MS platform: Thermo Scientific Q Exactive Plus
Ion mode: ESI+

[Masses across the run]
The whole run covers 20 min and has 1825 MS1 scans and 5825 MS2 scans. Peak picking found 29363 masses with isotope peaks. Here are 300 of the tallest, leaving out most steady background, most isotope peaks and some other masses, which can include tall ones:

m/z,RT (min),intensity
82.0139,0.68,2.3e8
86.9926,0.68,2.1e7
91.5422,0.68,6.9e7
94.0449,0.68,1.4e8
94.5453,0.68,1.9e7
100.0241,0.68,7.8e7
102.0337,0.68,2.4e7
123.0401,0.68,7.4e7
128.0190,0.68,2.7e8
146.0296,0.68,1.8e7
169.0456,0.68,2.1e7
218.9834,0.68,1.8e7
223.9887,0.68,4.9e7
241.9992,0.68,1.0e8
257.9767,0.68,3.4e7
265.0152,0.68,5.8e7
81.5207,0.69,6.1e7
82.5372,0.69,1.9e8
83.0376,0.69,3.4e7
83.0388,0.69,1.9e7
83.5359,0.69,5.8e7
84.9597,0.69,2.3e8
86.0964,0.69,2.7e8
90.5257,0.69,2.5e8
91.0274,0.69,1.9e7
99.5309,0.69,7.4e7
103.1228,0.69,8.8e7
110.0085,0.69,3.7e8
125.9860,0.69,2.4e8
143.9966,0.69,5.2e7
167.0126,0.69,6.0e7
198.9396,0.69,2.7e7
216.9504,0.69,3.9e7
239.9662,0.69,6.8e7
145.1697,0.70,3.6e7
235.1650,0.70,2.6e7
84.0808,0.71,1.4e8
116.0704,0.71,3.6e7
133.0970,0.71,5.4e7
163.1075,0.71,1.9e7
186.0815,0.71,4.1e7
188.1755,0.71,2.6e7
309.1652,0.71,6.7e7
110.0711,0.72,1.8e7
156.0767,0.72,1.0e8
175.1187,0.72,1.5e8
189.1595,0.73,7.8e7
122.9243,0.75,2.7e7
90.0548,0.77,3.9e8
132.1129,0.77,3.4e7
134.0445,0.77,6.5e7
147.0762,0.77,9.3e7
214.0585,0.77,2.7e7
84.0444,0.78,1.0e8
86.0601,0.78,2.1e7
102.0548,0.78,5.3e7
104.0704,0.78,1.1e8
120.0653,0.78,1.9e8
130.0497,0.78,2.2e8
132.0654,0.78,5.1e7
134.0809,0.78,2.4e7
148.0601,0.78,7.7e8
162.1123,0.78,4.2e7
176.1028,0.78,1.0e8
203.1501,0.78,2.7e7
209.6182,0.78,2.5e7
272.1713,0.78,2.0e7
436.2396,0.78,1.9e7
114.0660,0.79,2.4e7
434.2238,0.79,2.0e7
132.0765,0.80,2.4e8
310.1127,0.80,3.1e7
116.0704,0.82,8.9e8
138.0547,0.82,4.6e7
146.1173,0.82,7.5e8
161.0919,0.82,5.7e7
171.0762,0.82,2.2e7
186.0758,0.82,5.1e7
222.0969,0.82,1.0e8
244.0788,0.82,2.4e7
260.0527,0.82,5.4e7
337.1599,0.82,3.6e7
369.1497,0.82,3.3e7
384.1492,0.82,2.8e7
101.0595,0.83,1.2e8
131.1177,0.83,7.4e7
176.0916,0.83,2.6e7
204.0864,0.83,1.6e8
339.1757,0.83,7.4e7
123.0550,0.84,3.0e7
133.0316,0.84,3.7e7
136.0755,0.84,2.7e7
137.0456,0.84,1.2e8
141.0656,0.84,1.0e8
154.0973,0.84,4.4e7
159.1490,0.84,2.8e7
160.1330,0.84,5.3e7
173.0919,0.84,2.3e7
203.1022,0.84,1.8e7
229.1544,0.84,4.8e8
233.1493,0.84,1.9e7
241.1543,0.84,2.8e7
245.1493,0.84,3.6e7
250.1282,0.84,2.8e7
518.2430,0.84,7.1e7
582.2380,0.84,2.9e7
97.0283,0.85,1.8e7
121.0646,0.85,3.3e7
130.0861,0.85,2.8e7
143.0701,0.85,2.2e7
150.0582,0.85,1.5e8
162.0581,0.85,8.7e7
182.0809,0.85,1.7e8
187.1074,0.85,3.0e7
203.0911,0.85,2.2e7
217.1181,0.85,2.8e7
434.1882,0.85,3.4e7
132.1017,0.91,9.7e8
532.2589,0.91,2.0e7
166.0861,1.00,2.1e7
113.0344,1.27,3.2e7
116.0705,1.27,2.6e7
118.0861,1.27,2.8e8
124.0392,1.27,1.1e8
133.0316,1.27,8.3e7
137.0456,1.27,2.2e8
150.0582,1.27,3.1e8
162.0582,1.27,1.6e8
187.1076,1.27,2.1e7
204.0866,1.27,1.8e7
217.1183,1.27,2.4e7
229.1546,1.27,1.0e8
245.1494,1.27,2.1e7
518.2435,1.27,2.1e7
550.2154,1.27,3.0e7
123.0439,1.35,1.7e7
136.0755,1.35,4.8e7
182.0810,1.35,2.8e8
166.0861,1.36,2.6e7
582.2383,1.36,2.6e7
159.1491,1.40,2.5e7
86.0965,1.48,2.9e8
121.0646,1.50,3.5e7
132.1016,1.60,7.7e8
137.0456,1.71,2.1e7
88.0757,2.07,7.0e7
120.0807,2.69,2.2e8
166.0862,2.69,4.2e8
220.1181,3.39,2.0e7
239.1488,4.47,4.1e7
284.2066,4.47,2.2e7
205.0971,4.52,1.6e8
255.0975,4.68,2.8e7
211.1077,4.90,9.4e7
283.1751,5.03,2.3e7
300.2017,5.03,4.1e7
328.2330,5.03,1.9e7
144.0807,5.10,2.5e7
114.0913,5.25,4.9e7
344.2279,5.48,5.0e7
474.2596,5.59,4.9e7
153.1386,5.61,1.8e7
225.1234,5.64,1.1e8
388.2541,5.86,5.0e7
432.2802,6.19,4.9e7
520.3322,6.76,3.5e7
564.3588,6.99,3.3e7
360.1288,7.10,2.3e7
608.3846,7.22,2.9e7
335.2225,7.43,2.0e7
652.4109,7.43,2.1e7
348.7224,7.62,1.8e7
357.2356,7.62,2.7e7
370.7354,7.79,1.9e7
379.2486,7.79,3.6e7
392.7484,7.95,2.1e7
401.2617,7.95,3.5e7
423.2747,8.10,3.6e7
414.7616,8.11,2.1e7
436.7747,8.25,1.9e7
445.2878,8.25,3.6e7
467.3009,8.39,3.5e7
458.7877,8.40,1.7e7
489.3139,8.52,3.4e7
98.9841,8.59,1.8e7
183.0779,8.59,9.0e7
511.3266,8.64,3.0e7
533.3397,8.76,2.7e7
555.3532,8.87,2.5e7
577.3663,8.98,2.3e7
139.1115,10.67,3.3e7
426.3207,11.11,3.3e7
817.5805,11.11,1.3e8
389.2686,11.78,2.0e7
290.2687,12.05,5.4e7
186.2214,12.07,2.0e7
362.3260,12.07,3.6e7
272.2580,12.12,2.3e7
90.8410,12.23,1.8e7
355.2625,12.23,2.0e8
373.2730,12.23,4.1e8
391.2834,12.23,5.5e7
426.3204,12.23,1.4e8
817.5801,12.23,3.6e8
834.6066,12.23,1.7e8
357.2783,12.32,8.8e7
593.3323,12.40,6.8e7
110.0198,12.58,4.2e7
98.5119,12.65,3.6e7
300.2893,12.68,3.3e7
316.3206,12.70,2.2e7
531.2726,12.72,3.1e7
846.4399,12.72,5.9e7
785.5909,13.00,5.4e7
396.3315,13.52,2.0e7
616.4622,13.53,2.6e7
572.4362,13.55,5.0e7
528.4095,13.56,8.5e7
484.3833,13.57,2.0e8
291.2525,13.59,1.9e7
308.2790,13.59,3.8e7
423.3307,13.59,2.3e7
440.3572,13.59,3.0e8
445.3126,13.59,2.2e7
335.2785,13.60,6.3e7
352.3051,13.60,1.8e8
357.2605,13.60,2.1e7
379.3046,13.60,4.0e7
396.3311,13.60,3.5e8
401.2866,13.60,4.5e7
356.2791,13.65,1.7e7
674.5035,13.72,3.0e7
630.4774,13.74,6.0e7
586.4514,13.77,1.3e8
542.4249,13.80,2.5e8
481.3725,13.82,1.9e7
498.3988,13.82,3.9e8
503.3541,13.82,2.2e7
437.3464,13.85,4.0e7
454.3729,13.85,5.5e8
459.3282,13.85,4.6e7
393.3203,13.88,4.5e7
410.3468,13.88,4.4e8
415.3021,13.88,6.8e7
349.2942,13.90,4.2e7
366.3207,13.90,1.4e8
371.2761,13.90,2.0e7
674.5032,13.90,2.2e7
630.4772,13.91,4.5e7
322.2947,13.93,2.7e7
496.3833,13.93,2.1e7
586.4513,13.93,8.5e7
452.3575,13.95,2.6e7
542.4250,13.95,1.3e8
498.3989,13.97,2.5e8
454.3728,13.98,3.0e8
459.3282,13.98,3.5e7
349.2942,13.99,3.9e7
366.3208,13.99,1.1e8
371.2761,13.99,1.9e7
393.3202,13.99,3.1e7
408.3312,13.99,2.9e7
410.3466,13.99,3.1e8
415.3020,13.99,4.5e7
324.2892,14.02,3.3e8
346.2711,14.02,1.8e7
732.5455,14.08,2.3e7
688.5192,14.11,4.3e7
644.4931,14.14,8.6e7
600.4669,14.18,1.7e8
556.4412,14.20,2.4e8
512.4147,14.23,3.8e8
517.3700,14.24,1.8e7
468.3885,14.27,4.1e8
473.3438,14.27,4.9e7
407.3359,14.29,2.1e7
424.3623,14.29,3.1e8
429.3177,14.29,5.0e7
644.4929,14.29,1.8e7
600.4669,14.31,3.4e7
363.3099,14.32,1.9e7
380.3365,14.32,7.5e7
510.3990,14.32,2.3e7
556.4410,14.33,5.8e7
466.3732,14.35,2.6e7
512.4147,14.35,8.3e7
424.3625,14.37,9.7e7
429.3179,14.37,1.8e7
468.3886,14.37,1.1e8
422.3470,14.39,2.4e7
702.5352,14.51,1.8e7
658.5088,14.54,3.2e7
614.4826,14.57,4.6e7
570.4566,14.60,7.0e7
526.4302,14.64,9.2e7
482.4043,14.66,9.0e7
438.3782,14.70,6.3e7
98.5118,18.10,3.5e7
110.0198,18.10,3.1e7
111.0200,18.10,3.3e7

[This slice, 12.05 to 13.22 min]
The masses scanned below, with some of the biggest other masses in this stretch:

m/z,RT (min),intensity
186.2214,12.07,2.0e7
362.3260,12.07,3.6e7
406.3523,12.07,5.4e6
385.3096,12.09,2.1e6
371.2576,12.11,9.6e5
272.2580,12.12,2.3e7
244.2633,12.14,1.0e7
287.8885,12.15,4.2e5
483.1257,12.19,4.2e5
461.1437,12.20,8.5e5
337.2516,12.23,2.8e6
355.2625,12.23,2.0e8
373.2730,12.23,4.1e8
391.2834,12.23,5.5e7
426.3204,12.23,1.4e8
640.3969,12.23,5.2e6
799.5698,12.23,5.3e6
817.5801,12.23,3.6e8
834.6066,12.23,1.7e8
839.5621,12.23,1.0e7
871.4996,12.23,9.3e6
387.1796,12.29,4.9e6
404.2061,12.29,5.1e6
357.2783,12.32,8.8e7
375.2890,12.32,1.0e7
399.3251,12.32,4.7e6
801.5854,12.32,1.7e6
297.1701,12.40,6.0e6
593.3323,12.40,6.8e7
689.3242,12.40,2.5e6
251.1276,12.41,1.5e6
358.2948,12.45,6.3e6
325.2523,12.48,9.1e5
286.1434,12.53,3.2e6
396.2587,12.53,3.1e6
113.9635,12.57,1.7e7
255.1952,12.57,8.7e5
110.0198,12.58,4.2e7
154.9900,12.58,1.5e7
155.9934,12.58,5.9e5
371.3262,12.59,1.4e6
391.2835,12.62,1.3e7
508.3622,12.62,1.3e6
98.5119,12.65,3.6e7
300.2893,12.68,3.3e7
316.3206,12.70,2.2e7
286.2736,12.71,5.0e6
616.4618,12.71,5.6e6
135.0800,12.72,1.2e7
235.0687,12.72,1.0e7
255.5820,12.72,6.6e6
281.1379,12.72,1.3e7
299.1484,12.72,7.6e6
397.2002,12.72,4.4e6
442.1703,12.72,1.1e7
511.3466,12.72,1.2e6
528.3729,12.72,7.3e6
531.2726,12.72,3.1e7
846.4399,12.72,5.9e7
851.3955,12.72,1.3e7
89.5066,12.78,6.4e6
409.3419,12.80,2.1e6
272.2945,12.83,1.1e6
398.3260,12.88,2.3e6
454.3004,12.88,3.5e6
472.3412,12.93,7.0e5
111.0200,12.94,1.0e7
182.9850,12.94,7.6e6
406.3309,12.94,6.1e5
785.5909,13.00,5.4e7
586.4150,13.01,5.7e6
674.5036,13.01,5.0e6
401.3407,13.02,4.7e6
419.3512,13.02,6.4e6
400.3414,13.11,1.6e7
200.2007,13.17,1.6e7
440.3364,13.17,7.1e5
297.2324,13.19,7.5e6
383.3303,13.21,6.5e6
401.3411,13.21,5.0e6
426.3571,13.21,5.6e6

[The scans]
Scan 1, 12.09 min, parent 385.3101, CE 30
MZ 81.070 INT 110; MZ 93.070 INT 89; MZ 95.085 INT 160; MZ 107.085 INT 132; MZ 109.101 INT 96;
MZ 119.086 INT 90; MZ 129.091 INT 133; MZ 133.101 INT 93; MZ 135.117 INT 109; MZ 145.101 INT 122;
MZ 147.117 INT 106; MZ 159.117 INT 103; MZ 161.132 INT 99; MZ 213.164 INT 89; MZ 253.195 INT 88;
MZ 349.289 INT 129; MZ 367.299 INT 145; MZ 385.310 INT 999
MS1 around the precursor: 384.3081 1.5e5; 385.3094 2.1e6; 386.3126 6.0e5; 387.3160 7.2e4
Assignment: Composition C26H41O2+; not identified further. (p = 1.00). Likely class: Steroids and steroid derivatives.
Fragment ions:
81.070 = C6H9+
93.070 = C7H9+
95.085 = C7H11+
107.085 = C8H11+
109.101 = C8H13+
119.086 = C9H11+
129.091 = C7H13O2+
135.117 = C10H15+
145.101 = C11H13+
147.117 = C11H15+
159.117 = C12H15+
161.132 = C12H17+
213.164 = C16H21+
253.195 = C19H25+
349.289 = C26H37+ loss of 2 H2O
367.299 = C26H39O+ loss of H2O
385.310 = C26H41O2+ (precursor)

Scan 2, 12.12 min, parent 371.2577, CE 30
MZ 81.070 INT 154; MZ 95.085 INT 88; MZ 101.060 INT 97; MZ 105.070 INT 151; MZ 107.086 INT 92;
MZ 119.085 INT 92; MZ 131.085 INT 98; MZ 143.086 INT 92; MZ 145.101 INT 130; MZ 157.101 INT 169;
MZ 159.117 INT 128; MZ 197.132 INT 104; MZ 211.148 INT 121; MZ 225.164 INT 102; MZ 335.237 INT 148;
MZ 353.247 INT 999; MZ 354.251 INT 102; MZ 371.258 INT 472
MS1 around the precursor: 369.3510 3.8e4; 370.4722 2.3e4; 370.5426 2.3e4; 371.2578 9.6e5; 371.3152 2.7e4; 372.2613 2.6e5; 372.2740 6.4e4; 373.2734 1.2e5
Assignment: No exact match. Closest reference: Muricholic acid, CC(CCC(=O)O)C1CCC2C3C(O)C(O)C4CC(O)CCC4(C)C3CCC12C ([M+H-2H2O]+ 373.2737), shifted by -2.0157 (-H2). 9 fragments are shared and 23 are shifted. Ion formula C24H35O3+. The scaffold is a hypothesis.
Fragment ions:
81.070 = C6H9+
95.085 = C7H11+
101.060 = C5H9O2+
105.070 = C8H9+
107.086 = C8H11+
119.085 = C9H11+
131.085 = C10H11+
143.086 = C11H11+
145.101 = C11H13+
157.101 = C12H13+
159.117 = C12H15+
197.132 = C15H17+
211.148 = C16H19+
225.164 = C17H21+
335.237 = C24H31O+ loss of 2 H2O
353.247 = C24H33O2+ loss of H2O
371.258 = C24H35O3+ (precursor)

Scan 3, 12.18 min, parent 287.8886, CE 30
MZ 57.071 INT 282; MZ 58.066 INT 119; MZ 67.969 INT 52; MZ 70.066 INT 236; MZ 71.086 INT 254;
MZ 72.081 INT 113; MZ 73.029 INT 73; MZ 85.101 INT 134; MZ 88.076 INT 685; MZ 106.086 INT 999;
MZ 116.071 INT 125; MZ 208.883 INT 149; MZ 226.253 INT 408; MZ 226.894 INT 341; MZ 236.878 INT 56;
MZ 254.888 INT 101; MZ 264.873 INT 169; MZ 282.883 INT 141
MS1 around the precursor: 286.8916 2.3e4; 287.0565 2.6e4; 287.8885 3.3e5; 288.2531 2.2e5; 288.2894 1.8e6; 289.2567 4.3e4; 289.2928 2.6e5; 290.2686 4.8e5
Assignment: Reads as inorganic or metal-containing ion. (p = 0.80) The spectrum may be mixed.

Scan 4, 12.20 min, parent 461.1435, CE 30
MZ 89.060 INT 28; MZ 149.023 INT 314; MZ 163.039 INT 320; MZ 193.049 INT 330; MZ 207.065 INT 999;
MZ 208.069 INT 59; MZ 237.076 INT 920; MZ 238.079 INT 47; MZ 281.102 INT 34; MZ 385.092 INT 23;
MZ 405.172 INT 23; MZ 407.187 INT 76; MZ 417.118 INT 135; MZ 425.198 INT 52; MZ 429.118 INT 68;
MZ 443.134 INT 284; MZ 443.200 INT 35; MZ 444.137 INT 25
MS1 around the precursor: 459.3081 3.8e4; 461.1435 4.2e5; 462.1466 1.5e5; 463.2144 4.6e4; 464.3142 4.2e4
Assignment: Ion C23H25O10+, likely [M+H]+ of C23H24O10; structure open. (p = 0.99).
Candidates for C23H24O10 [M+H]+, with the chance of each:
COC(=O)c1ccc(C(=O)OCCOCCOC(=O)c2ccc(C(=O)OCCO)cc2)cc1 (in silico) 0.12
COCCOC(=O)c1ccc(C(=O)OCCOC(=O)c2ccc(C(=O)OCCO)cc2)cc1 0.04
not listed 0.84
Fragment ions:
149.023 = C8H5O3+
163.039 = C9H7O3+
193.049 = C10H9O4+
207.065 = C11H11O4+
237.076 = C12H13O5+
417.118 = C21H21O9+ loss of C2H4O
429.118 = C22H21O9+ loss of CH4O
443.134 = C23H23O9+ loss of H2O

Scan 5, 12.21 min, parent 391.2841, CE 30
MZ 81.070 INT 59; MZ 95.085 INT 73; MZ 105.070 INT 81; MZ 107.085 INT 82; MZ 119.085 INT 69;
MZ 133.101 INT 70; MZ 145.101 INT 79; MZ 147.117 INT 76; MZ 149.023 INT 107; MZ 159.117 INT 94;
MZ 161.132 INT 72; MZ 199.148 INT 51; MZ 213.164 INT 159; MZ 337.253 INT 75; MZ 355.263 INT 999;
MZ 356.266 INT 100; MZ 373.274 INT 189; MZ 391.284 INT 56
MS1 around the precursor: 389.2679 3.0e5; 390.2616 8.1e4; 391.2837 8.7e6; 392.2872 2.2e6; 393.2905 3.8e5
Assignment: [M+H-H2O]+, C24H40O5, CC(CCC(=O)O)C1CCC2C3C(O)CC4CC(O)CCC4(C)C3CC(O)C12C, cholic acid [level 2] Stereochemistry is not determined.
Fragment ions:
81.070 = C6H9+
95.085 = C7H11+
105.070 = C8H9+
107.085 = C8H11+
119.085 = C9H11+
145.101 = C11H13+
147.117 = C11H15+
149.023 = C8H5O3+
159.117 = C12H15+
161.132 = C12H17+
199.148 = C15H19+
213.164 = C16H21+
337.253 = C24H33O+ loss of 3 H2O
355.263 = C24H35O2+ loss of 2 H2O
373.274 = C24H37O3+ loss of H2O
391.284 = C24H39O4+ (precursor)

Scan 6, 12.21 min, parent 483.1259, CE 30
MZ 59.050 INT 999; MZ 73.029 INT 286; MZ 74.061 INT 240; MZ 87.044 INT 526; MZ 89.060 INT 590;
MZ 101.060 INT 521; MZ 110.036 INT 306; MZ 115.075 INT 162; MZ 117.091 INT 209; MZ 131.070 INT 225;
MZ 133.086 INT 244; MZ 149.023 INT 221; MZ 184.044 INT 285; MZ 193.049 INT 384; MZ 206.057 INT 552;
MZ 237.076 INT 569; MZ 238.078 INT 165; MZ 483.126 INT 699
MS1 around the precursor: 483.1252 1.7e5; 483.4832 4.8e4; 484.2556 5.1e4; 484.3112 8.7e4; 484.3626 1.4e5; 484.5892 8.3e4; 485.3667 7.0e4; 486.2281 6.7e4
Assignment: Appears at about the same time as scan 4, and the two masses fit one molecule, C23H24O10, as [M+H]+ there and [M+Na]+ here. That would make the ion C23H24NaO10+.
Fragment ions:
59.050 = C3H7O+
73.029 = C3H5O2+
87.044 = C4H7O2+
89.060 = C4H9O2+
101.060 = C5H9O2+
110.036 = C6H6O2+•
115.075 = C6H11O2+
117.091 = C6H13O2+
131.070 = C6H11O3+
149.023 = C8H5O3+
193.049 = C10H9O4+
206.057 = C11H10O4+•
237.076 = C12H13O5+
483.126 = C23H24NaO10+ (precursor)

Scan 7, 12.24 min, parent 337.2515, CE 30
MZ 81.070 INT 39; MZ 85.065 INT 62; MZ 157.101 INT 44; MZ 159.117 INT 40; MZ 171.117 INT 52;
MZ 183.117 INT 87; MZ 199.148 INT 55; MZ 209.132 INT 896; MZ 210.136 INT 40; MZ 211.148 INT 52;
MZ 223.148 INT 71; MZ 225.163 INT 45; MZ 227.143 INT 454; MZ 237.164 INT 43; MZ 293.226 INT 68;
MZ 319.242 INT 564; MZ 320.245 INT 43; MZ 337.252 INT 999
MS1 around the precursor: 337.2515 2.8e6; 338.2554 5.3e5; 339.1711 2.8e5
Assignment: Ion formula probably C24H33O+. (p = 0.84).
Fragment ions:
81.070 = C6H9+
85.065 = C5H9O+
157.101 = C12H13+
159.117 = C12H15+
171.117 = C13H15+
183.117 = C14H15+
199.148 = C15H19+
209.132 = C16H17+
211.148 = C16H19+
223.148 = C17H19+
225.163 = C17H21+
227.143 = C16H19O+
237.164 = C18H21+
293.226 = C22H29+ loss of C2H4O
319.242 = C24H31+ loss of H2O
337.252 = C24H33O+ (precursor)

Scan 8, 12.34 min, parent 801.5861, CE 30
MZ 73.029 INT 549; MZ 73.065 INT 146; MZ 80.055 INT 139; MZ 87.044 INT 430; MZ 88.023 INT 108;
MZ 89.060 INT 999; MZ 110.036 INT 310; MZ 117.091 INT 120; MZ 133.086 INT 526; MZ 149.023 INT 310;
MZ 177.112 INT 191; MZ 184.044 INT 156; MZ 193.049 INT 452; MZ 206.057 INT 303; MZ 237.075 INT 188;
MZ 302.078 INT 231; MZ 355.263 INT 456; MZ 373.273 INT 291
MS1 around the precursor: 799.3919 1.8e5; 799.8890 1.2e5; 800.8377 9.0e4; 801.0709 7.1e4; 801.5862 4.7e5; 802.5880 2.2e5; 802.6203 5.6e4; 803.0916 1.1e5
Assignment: Fragments with one fitting formula: 117.091 C6H13O2+, 89.060 C4H9O2+, 87.044 C4H7O2+, 73.065 C4H9O+, 73.029 C3H5O2+. Formula: undetermined. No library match.

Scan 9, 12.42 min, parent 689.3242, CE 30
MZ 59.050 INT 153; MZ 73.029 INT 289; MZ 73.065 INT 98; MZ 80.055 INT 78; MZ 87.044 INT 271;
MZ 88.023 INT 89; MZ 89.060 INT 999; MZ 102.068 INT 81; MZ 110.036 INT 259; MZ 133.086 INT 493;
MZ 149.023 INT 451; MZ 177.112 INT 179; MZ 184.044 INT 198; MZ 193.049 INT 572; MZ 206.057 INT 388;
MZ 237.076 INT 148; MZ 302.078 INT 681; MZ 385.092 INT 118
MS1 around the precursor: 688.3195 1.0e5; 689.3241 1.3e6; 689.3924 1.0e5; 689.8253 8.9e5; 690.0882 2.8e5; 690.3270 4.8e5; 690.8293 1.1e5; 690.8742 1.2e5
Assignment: Fragments with one fitting formula: 89.060 C4H9O2+, 87.044 C4H7O2+, 73.065 C4H9O+, 73.029 C3H5O2+, 59.050 C3H7O+. Formula: undetermined. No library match. The spectrum may be mixed.

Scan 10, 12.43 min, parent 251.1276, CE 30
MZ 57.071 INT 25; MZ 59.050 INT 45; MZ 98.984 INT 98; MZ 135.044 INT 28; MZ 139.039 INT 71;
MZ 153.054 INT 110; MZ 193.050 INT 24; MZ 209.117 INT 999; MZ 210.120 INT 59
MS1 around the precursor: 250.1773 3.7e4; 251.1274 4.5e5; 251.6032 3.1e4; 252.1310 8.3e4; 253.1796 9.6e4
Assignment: Composition C14H19O4+; not identified further. (p = 1.00).
Candidates, with the chance of each:
CCCCCc1oc(CCC(=O)O)c(C(=O)O)c1C as [M+H-H2O]+ 0.12
(7-methoxy-2,2-dimethyl-3,4-dihydrochromen-6-yl) acetate, COc1cc2c(cc1OC(C)=O)CCC(C)(C)O2 as [M+H]+ 0.10
not listed 0.78
Fragment ions:
59.050 = C3H7O+
139.039 = C7H7O3+
153.054 = C8H9O3+ loss of C6H10O
209.117 = C12H17O3+ loss of C2H2O

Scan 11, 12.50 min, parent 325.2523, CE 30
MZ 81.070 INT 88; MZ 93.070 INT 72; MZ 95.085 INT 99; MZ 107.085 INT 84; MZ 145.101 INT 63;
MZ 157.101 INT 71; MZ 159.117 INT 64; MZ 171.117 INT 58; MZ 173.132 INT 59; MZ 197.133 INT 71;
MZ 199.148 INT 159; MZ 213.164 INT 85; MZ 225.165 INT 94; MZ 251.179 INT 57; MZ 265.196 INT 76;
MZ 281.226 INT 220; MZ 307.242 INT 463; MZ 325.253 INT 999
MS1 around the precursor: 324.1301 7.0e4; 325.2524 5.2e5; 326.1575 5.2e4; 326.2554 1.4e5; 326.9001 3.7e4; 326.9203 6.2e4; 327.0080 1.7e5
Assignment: Composition C23H33O+; not identified further. (p = 0.95).
Fragment ions:
81.070 = C6H9+
93.070 = C7H9+
95.085 = C7H11+
107.085 = C8H11+
145.101 = C11H13+
157.101 = C12H13+
159.117 = C12H15+
171.117 = C13H15+
173.132 = C13H17+
197.133 = C15H17+
199.148 = C15H19+
213.164 = C16H21+
225.165 = C17H21+
251.179 = C19H23+ loss of C4H10O
265.196 = C20H25+ loss of C3H8O
281.226 = C21H29+ loss of C2H4O
307.242 = C23H31+ loss of H2O
325.253 = C23H33O+ (precursor)

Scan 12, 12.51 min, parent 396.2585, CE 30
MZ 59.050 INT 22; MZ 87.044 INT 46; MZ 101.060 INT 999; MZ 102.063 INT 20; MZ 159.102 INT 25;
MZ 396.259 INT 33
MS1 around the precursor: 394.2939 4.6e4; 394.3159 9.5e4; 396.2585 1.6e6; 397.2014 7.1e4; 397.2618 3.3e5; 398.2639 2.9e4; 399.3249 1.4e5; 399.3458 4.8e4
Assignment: Ion C18H38NO8+, likely [M+NH4]+ of C18H34O8; structure open. (p = 0.81).
Fragment ions:
87.044 = C4H7O2+
101.060 = C5H9O2+
396.259 = C18H38NO8+ (precursor)

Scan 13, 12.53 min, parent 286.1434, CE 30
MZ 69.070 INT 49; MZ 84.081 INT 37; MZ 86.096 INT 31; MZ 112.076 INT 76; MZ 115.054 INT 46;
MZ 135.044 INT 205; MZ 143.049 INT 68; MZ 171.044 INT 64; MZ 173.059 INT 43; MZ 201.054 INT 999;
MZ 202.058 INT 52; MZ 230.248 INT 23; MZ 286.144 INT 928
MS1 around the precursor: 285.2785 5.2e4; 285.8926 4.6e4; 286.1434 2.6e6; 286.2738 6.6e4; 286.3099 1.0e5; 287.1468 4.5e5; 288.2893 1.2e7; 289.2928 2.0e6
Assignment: Piperine, C17H19NO3, [M+H]+, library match (level 2). SMILES O=C(C=CC=Cc1ccc2c(c1)OCO2)N1CCCCC1 Regioisomers cannot be ruled out by MS2.
Fragment ions:
69.070 = C5H9+
84.081 = C5H10N+ tetrahydropyridinium (piperidine type)
86.096 = C5H12N+ (*N1CCCCC1)
112.076 = C6H10NO+ (*C(=O)N1CCCCC1)
115.054 = C9H7+
135.044 = C8H7O2+
143.049 = C10H7O+
171.044 = C11H7O2+
173.059 = C11H9O2+ (*C=CC=Cc1ccc2c(c1)OCO2)
201.054 = C12H9O3+ (*C(=O)C=CC=Cc1ccc2c(c1)OCO2)
286.144 = C17H20NO3+ (precursor)

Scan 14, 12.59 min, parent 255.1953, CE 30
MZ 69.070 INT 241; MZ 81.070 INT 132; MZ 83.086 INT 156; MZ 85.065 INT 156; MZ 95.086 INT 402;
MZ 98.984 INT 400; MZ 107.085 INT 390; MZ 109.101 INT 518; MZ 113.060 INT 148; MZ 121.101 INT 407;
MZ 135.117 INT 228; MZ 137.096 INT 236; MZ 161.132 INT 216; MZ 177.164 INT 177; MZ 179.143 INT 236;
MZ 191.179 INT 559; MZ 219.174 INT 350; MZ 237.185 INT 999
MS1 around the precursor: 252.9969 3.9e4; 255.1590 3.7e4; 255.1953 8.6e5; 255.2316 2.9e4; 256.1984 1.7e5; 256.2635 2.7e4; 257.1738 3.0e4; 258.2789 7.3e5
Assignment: Composition C15H27O3+; not identified further. (p = 1.00).
Fragment ions:
69.070 = C5H9+
81.070 = C6H9+
83.086 = C6H11+
85.065 = C5H9O+
95.086 = C7H11+
107.085 = C8H11+
109.101 = C8H13+
113.060 = C6H9O2+
121.101 = C9H13+
135.117 = C10H15+
137.096 = C9H13O+
161.132 = C12H17+
177.164 = C13H21+ loss of C2H6O3
179.143 = C12H19O+ loss of C3H8O2
191.179 = C14H23+ loss of CH2O2 + H2O
219.174 = C15H23O+ loss of 2 H2O
237.185 = C15H25O2+ loss of H2O

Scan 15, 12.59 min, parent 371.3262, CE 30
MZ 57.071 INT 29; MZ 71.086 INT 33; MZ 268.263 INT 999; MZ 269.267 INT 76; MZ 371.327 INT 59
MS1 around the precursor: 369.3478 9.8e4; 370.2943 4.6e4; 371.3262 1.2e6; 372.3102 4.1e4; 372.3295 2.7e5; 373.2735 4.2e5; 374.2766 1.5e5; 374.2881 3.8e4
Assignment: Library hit: Myristamidopropyl betaine; C21H43N2O3; [M]+; CCCCCCCCCCCCCC(=O)NCCC[N+](C)(C)CC(=O)O. Chain, branch and double-bond positions are not determined.
Fragment ions:
57.071 = C4H9+
71.086 = C5H11+
268.263 = C17H34NO+
371.327 = C21H43N2O3+ (precursor)

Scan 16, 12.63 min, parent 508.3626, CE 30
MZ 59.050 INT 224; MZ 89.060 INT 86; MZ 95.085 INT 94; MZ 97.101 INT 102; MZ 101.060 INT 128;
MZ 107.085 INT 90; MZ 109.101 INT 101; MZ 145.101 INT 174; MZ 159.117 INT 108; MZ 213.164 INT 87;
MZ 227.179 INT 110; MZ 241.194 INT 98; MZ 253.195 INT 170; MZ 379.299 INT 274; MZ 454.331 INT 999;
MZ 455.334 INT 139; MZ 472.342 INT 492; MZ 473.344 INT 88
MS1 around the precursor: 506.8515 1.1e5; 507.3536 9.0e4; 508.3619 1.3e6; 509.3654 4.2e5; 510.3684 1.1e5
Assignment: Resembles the [M+H]+ spectrum of trihydroxycholestanoic acid (CC(CCCC(C)C1CCC2C3C(O)CC4CC(O)CCC4(C)C3CC(O)C12C)C(=O)O, m/z 451.3418); the precursor differs by +C2H3NO. 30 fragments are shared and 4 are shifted. Ion C29H50NO6+, neutral C29H49NO6. Suggests a glycine residue added. The scaffold is a hypothesis.
Fragment ions:
95.085 = C7H11+
97.101 = C7H13+
107.085 = C8H11+
109.101 = C8H13+
145.101 = C11H13+
159.117 = C12H15+
213.164 = C16H21+
241.194 = C18H25+
253.195 = C19H25+
379.299 = C27H39O+
454.331 = C29H44NO3+ loss of 3 H2O
472.342 = C29H46NO4+ loss of 2 H2O

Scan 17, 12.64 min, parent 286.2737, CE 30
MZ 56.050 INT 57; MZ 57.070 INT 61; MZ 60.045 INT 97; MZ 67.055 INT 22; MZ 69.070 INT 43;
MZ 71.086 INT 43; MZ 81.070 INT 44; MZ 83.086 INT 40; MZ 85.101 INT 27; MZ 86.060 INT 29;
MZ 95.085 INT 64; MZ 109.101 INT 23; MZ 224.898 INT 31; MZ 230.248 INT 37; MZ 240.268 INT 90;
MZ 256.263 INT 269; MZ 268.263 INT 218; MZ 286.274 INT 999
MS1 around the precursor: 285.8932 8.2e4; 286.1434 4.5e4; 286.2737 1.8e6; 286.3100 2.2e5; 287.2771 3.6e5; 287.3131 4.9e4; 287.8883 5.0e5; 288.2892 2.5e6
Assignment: Composition C17H36NO2+; not identified further. (p = 1.00).
Fragment ions:
56.050 = C3H6N+
57.070 = C4H9+
60.045 = C2H6NO+
67.055 = C5H7+
69.070 = C5H9+
71.086 = C5H11+
81.070 = C6H9+
83.086 = C6H11+
85.101 = C6H13+
86.060 = C4H8NO+
95.085 = C7H11+
109.101 = C8H13+
230.248 = C14H32NO+ loss of C3H4O
240.268 = C16H34N+ loss of CH2O2
256.263 = C16H34NO+ loss of CH2O
268.263 = C17H34NO+ loss of H2O
286.274 = C17H36NO2+ (precursor)

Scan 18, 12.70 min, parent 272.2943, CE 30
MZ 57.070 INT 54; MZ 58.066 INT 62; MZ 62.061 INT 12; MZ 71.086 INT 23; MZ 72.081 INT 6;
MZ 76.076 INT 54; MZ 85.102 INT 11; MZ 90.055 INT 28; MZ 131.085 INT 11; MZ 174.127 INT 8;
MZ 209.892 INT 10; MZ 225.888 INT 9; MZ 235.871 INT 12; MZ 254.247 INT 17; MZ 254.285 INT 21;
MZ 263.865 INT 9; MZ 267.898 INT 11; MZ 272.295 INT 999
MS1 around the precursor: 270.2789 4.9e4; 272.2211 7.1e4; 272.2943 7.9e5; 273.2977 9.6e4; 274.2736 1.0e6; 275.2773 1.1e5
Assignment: Ion C17H38NO+, likely [M+H]+ of C17H37NO; structure open. (p = 0.71). Likely class: Organonitrogen compounds.
Fragment ions:
57.070 = C4H9+
58.066 = C3H8N+
62.061 = C2H8NO+
71.086 = C5H11+
72.081 = C4H10N+
76.076 = C3H10NO+
85.102 = C6H13+
254.285 = C17H36N+ loss of H2O
272.295 = C17H38NO+ (precursor)

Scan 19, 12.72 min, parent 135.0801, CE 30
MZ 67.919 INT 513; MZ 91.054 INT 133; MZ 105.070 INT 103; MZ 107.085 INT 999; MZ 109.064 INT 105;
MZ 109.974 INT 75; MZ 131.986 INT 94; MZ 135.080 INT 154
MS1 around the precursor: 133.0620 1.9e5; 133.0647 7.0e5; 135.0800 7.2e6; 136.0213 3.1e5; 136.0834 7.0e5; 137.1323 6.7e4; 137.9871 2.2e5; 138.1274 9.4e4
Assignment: Ion C9H11O+, likely [M+H]+ of C9H10O; structure open. (p = 0.92).
Candidates for C9H10O [M+H]+, with the chance of each:
2,4-Dimethylbenzaldehyde, Cc1ccc(C=O)c(C)c1 0.37
3,4-Dimethylbenzaldehyde, Cc1ccc(C=O)cc1C 0.11
tricyclo[3.2.1.02,7]oct-3-ene-3-carbaldehyde, O=CC1=CC2CC3C(C2)C13 0.08
not listed 0.44
Fragment ions:
91.054 = C7H7+ loss of C2H4O
105.070 = C8H9+ loss of CH2O
107.085 = C8H11+ loss of CO
109.064 = C7H9O+ loss of C2H2
135.080 = C9H11O+ (precursor)

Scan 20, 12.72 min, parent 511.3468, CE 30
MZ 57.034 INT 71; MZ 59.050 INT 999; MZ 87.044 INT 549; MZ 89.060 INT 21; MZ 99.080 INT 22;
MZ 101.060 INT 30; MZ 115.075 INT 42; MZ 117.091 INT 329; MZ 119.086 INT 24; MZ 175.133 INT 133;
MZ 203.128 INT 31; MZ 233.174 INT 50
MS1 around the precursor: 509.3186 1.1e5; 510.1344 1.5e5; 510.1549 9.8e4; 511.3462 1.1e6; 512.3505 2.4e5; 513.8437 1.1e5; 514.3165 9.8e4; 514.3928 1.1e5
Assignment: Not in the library, but it fragments like PPG (9) (CC(O)COC(C)COC(C)COC(C)COC(C)COC(C)COC(C)COC(C)COC(C)CO) offset by -30.0470 = -C2H6. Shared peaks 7, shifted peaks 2. Formula C25H50O10, [M+H]+. The scaffold is a hypothesis.
Fragment ions:
57.034 = C3H5O+
59.050 = C3H7O+
87.044 = C4H7O2+
99.080 = C6H11O+
115.075 = C6H11O2+
117.091 = C6H13O2+
175.133 = C9H19O3+
203.128 = C10H19O4+
233.174 = C12H25O4+

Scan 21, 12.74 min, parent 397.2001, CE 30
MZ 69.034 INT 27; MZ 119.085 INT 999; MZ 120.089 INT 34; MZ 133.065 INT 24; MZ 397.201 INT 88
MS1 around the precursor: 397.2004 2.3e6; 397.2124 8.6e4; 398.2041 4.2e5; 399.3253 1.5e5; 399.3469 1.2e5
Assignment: Composition C24H29O5+; not identified further. (p = 0.96).
Candidates for C24H30O6 [M+H-H2O]+, with the chance of each:
Dimethyldibenzylidene sorbitol, Cc1ccc(C2OC3COC(c4ccc(C)c(C)c4)OC3C(C(O)CO)O2)cc1C 0.21
Cc1ccc(C)c(C2OC3COC(c4cc(C)ccc4C)OC3C(C(O)CO)O2)c1 0.07
not listed 0.72
Fragment ions:
119.085 = C9H11+
397.201 = C24H29O5+ (precursor)

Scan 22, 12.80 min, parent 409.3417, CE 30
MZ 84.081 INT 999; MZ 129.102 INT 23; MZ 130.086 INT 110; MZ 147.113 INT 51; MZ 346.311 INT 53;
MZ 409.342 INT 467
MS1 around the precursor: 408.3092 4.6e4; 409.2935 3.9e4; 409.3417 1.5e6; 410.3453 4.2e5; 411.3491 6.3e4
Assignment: Ion C24H45N2O3+, likely [M+H]+ of C24H44N2O3; structure open. (p = 0.99).
Fragment ions:
84.081 = C5H10N+
130.086 = C6H12NO2+
147.113 = C6H15N2O2+
346.311 = C23H40NO+ loss of CH5NO2
409.342 = C24H45N2O3+ (precursor)

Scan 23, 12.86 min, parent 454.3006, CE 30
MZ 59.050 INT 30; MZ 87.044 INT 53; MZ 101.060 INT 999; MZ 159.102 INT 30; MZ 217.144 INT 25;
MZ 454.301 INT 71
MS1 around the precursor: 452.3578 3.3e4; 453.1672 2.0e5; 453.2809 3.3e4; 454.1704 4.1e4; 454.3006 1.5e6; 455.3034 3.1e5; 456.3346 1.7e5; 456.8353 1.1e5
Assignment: Formula only (level 4): C21H40O9, [M+NH4]+.
Fragment ions:
87.044 = C4H7O2+
101.060 = C5H9O2+
454.301 = C21H44NO9+ (precursor)

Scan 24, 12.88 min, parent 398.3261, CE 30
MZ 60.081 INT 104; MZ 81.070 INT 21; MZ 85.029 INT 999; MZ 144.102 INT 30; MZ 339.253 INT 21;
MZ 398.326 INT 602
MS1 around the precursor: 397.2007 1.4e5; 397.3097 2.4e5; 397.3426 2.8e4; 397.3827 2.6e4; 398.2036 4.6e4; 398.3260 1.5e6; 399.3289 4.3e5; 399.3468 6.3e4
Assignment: Composition C23H44NO4+; not identified further. (p = 1.00). Likely class: Fatty Acyls.
Fragment ions:
60.081 = C3H10N+
85.029 = C4H5O2+
398.326 = C23H44NO4+ (precursor)

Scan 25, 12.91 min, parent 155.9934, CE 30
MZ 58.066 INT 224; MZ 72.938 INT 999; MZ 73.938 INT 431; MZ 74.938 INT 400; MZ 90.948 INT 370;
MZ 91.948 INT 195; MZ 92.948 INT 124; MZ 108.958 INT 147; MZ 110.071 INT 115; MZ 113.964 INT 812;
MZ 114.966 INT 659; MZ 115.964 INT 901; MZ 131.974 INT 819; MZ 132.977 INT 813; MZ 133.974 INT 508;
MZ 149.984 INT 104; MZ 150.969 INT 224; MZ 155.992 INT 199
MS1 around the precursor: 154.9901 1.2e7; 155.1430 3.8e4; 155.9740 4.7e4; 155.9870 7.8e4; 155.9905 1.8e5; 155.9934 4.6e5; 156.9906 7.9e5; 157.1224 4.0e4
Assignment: Reads as inorganic or metal-containing ion. (p = 0.80)

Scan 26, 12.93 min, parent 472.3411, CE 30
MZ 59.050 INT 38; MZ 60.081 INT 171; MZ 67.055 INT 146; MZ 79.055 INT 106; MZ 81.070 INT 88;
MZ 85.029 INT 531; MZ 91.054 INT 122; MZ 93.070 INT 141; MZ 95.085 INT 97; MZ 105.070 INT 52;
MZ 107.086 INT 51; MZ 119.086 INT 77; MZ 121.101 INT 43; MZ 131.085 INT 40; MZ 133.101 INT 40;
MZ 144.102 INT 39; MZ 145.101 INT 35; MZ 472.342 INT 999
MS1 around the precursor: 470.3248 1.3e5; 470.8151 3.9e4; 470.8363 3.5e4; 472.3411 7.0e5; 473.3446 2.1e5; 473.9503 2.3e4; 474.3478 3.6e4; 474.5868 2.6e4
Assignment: Composition C29H46NO4+; not identified further. (p = 1.00). Likely class: Fatty Acyls.
Fragment ions:
59.050 = C3H7O+
60.081 = C3H10N+
67.055 = C5H7+
79.055 = C6H7+
81.070 = C6H9+
85.029 = C4H5O2+
91.054 = C7H7+
93.070 = C7H9+
95.085 = C7H11+
105.070 = C8H9+
107.086 = C8H11+
119.086 = C9H11+
121.101 = C9H13+
131.085 = C10H11+
144.102 = C7H14NO2+
145.101 = C11H13+
472.342 = C29H46NO4+ (precursor)

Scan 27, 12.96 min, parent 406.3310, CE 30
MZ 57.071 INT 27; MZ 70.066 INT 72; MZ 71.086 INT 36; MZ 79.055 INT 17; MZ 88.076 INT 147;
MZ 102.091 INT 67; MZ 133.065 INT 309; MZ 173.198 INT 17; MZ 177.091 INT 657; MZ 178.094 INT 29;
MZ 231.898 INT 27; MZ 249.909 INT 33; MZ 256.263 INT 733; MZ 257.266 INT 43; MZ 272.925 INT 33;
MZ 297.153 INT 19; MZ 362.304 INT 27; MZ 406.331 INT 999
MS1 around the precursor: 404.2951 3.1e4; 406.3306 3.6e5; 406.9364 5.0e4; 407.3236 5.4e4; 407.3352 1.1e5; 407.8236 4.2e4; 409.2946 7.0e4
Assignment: Composition C25H44NO3+; not identified further. This ion alone may not settle the call. (p = 0.97).
Fragment ions:
70.066 = C4H8N+
71.086 = C5H11+
88.076 = C4H10NO+
102.091 = C5H12NO+
133.065 = C9H9O+
177.091 = C11H13O2+
256.263 = C16H34NO+
406.331 = C25H44NO3+ (precursor)

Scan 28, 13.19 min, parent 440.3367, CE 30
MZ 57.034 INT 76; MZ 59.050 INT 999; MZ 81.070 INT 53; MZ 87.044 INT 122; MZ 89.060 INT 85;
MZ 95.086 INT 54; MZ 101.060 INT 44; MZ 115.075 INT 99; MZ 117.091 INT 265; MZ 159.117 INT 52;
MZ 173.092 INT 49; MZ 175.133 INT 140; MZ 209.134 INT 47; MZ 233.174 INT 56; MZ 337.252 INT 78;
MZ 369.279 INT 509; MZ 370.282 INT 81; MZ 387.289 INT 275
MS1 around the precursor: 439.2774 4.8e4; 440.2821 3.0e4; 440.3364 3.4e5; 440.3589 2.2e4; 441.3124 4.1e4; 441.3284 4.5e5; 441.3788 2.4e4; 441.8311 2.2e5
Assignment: Ion formula probably C25H46NO5+. (p = 0.80). Likely class: Steroids and steroid derivatives.
Candidates for C25H42O5 [M+NH4]+, with the chance of each:
CC(CC(C)C1CCC2C3C(O)CC4CC(O)CCC4(C)C3CC(O)C12C)C(=O)O 0.14
7-Methyl-cholic acid, CC(CCC(=O)O)C1CCC2C3C(CC(O)C12C)C1(C)CCC(O)CC1CC3(C)O 0.10
CC(CCC(=O)O)C1CCC2C3C(O)C(C)C4CC(O)CCC4(C)C3CC(O)C12C 0.04
Homocholic acid, CC(CCCC(=O)O)C1CCC2C3C(O)CC4CC(O)CCC4(C)C3CC(O)C12C 0.04
Cholic Acid, Methyl Ester, COC(=O)CCC(C)C1CCC2C3C(O)CC4CC(O)CCC4(C)C3CC(O)C12C 0.03
not listed 0.65
Fragment ions:
57.034 = C3H5O+
59.050 = C3H7O+
81.070 = C6H9+
87.044 = C4H7O2+
95.086 = C7H11+
101.060 = C5H9O2+
115.075 = C6H11O2+
117.091 = C6H13O2+
159.117 = C12H15+
175.133 = C9H19O3+
233.174 = C12H25O4+
337.252 = C24H33O+
369.279 = C25H37O2+
387.289 = C25H39O3+ loss of 2 H2O + NH3

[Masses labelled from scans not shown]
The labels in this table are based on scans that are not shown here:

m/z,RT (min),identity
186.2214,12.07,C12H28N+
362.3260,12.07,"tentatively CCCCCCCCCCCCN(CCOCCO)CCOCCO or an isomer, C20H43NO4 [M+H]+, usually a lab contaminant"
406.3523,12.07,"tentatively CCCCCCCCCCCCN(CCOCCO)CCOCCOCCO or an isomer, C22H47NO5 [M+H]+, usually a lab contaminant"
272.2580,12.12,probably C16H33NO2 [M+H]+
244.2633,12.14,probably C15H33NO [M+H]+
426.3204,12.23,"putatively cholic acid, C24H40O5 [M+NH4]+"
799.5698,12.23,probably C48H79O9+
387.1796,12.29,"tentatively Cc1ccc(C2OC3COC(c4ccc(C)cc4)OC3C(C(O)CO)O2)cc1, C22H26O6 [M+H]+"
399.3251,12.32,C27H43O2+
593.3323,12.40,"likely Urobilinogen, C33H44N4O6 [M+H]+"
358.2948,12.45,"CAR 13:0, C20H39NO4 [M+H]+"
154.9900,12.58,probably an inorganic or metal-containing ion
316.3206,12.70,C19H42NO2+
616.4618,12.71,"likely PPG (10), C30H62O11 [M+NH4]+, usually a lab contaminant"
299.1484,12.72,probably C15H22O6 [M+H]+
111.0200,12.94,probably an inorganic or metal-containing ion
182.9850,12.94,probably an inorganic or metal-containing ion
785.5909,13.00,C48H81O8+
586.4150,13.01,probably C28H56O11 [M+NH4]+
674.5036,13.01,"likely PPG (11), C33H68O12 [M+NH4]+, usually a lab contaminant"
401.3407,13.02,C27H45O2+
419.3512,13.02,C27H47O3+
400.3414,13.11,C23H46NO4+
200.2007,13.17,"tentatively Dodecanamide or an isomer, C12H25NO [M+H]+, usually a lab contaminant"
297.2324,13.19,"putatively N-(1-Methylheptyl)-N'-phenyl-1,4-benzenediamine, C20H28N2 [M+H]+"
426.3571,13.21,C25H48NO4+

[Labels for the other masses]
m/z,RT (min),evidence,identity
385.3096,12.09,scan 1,C26H41O2+
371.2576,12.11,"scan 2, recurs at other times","C24H35O3+ (perhaps background, or a peak's tail)"
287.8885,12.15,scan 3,probably an inorganic or metal-containing ion
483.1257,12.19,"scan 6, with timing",probably [M+Na]+ of the molecule that gives 461.1437 (C23H24O10)
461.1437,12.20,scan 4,probably C23H24O10 [M+H]+
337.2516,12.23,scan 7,tentatively C24H33O+
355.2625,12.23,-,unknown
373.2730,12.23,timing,probably [M+H-2H2O]+ of the molecule that gives 426.3204 (putatively cholic acid)
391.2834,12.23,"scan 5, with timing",probably [M+H-H2O]+ of the molecule that gives 426.3204 (putatively cholic acid)
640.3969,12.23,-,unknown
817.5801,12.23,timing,probably [2M+H]+ of the molecule that gives 426.3204 (putatively cholic acid)
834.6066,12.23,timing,probably [2M+NH4]+ of the molecule that gives 426.3204 (putatively cholic acid)
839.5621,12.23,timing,probably [2M+Na]+ of the molecule that gives 426.3204 (putatively cholic acid)
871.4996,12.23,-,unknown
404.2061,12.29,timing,probably [M+NH4]+ of the molecule that gives 387.1796 (C22H26O6)
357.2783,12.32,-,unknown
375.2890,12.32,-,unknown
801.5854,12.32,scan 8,unknown
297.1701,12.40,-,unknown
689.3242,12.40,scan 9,unknown
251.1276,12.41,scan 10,C14H19O4+
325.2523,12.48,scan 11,C23H33O+
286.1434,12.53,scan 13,"putatively Piperine, C17H19NO3 [M+H]+"
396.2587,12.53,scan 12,probably C18H34O8 [M+NH4]+
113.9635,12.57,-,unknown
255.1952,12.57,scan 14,C15H27O3+
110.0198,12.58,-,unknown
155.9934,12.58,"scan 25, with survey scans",probably an isotope peak of 154.9900
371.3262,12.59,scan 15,"putatively Myristamidopropyl betaine or an isomer, C21H43N2O3 [M]+, usually a lab contaminant"
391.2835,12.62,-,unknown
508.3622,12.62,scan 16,probably C29H49NO6 [M+H]+
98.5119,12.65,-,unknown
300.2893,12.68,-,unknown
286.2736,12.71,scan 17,C17H36NO2+
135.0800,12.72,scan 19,probably C9H10O [M+H]+
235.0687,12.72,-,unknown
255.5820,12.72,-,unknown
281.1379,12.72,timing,probably [M+H-H2O]+ of the molecule that gives 299.1484 (C15H22O6)
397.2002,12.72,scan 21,C24H29O5+
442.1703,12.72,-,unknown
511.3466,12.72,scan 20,probably C25H50O10 [M+H]+
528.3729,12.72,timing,probably [M+NH4]+ of the molecule that gives 511.3466 (C25H50O10)
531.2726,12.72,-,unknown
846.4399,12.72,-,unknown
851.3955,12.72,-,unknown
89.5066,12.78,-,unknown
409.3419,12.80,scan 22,probably C24H44N2O3 [M+H]+
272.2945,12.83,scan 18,probably C17H37NO [M+H]+
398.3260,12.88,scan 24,C23H44NO4+
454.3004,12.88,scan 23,probably C21H40O9 [M+NH4]+
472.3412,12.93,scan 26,C29H46NO4+
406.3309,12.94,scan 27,probably C25H44NO3+
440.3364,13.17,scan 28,tentatively C25H46NO5+
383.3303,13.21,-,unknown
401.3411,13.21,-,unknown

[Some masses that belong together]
- At 12.20 min, 2 masses probably come from one molecule, C23H24O10: 461.1437 [M+H]+ and 483.1257 [M+Na]+.
- At 12.23 min, 6 masses probably come from one molecule, putatively cholic acid (C24H40O5): 426.3204 [M+NH4]+, 391.2834 [M+H-H2O]+, 373.2730 [M+H-2H2O]+, 817.5801 [2M+H]+, 839.5621 [2M+Na]+ and 834.6066 [2M+NH4]+.
- At 12.29 min, 2 masses probably come from one molecule, tentatively Cc1ccc(C2OC3COC(c4ccc(C)cc4)OC3C(C(O)CO)O2)cc1 (C22H26O6): 387.1796 [M+H]+ and 404.2061 [M+NH4]+.
- At 12.72 min, 2 masses probably come from one molecule, C25H50O10: 511.3466 [M+H]+ and 528.3729 [M+NH4]+.
- At 12.72 min, 2 masses probably come from one molecule, C15H22O6: 299.1484 [M+H]+ and 281.1379 [M+H-H2O]+.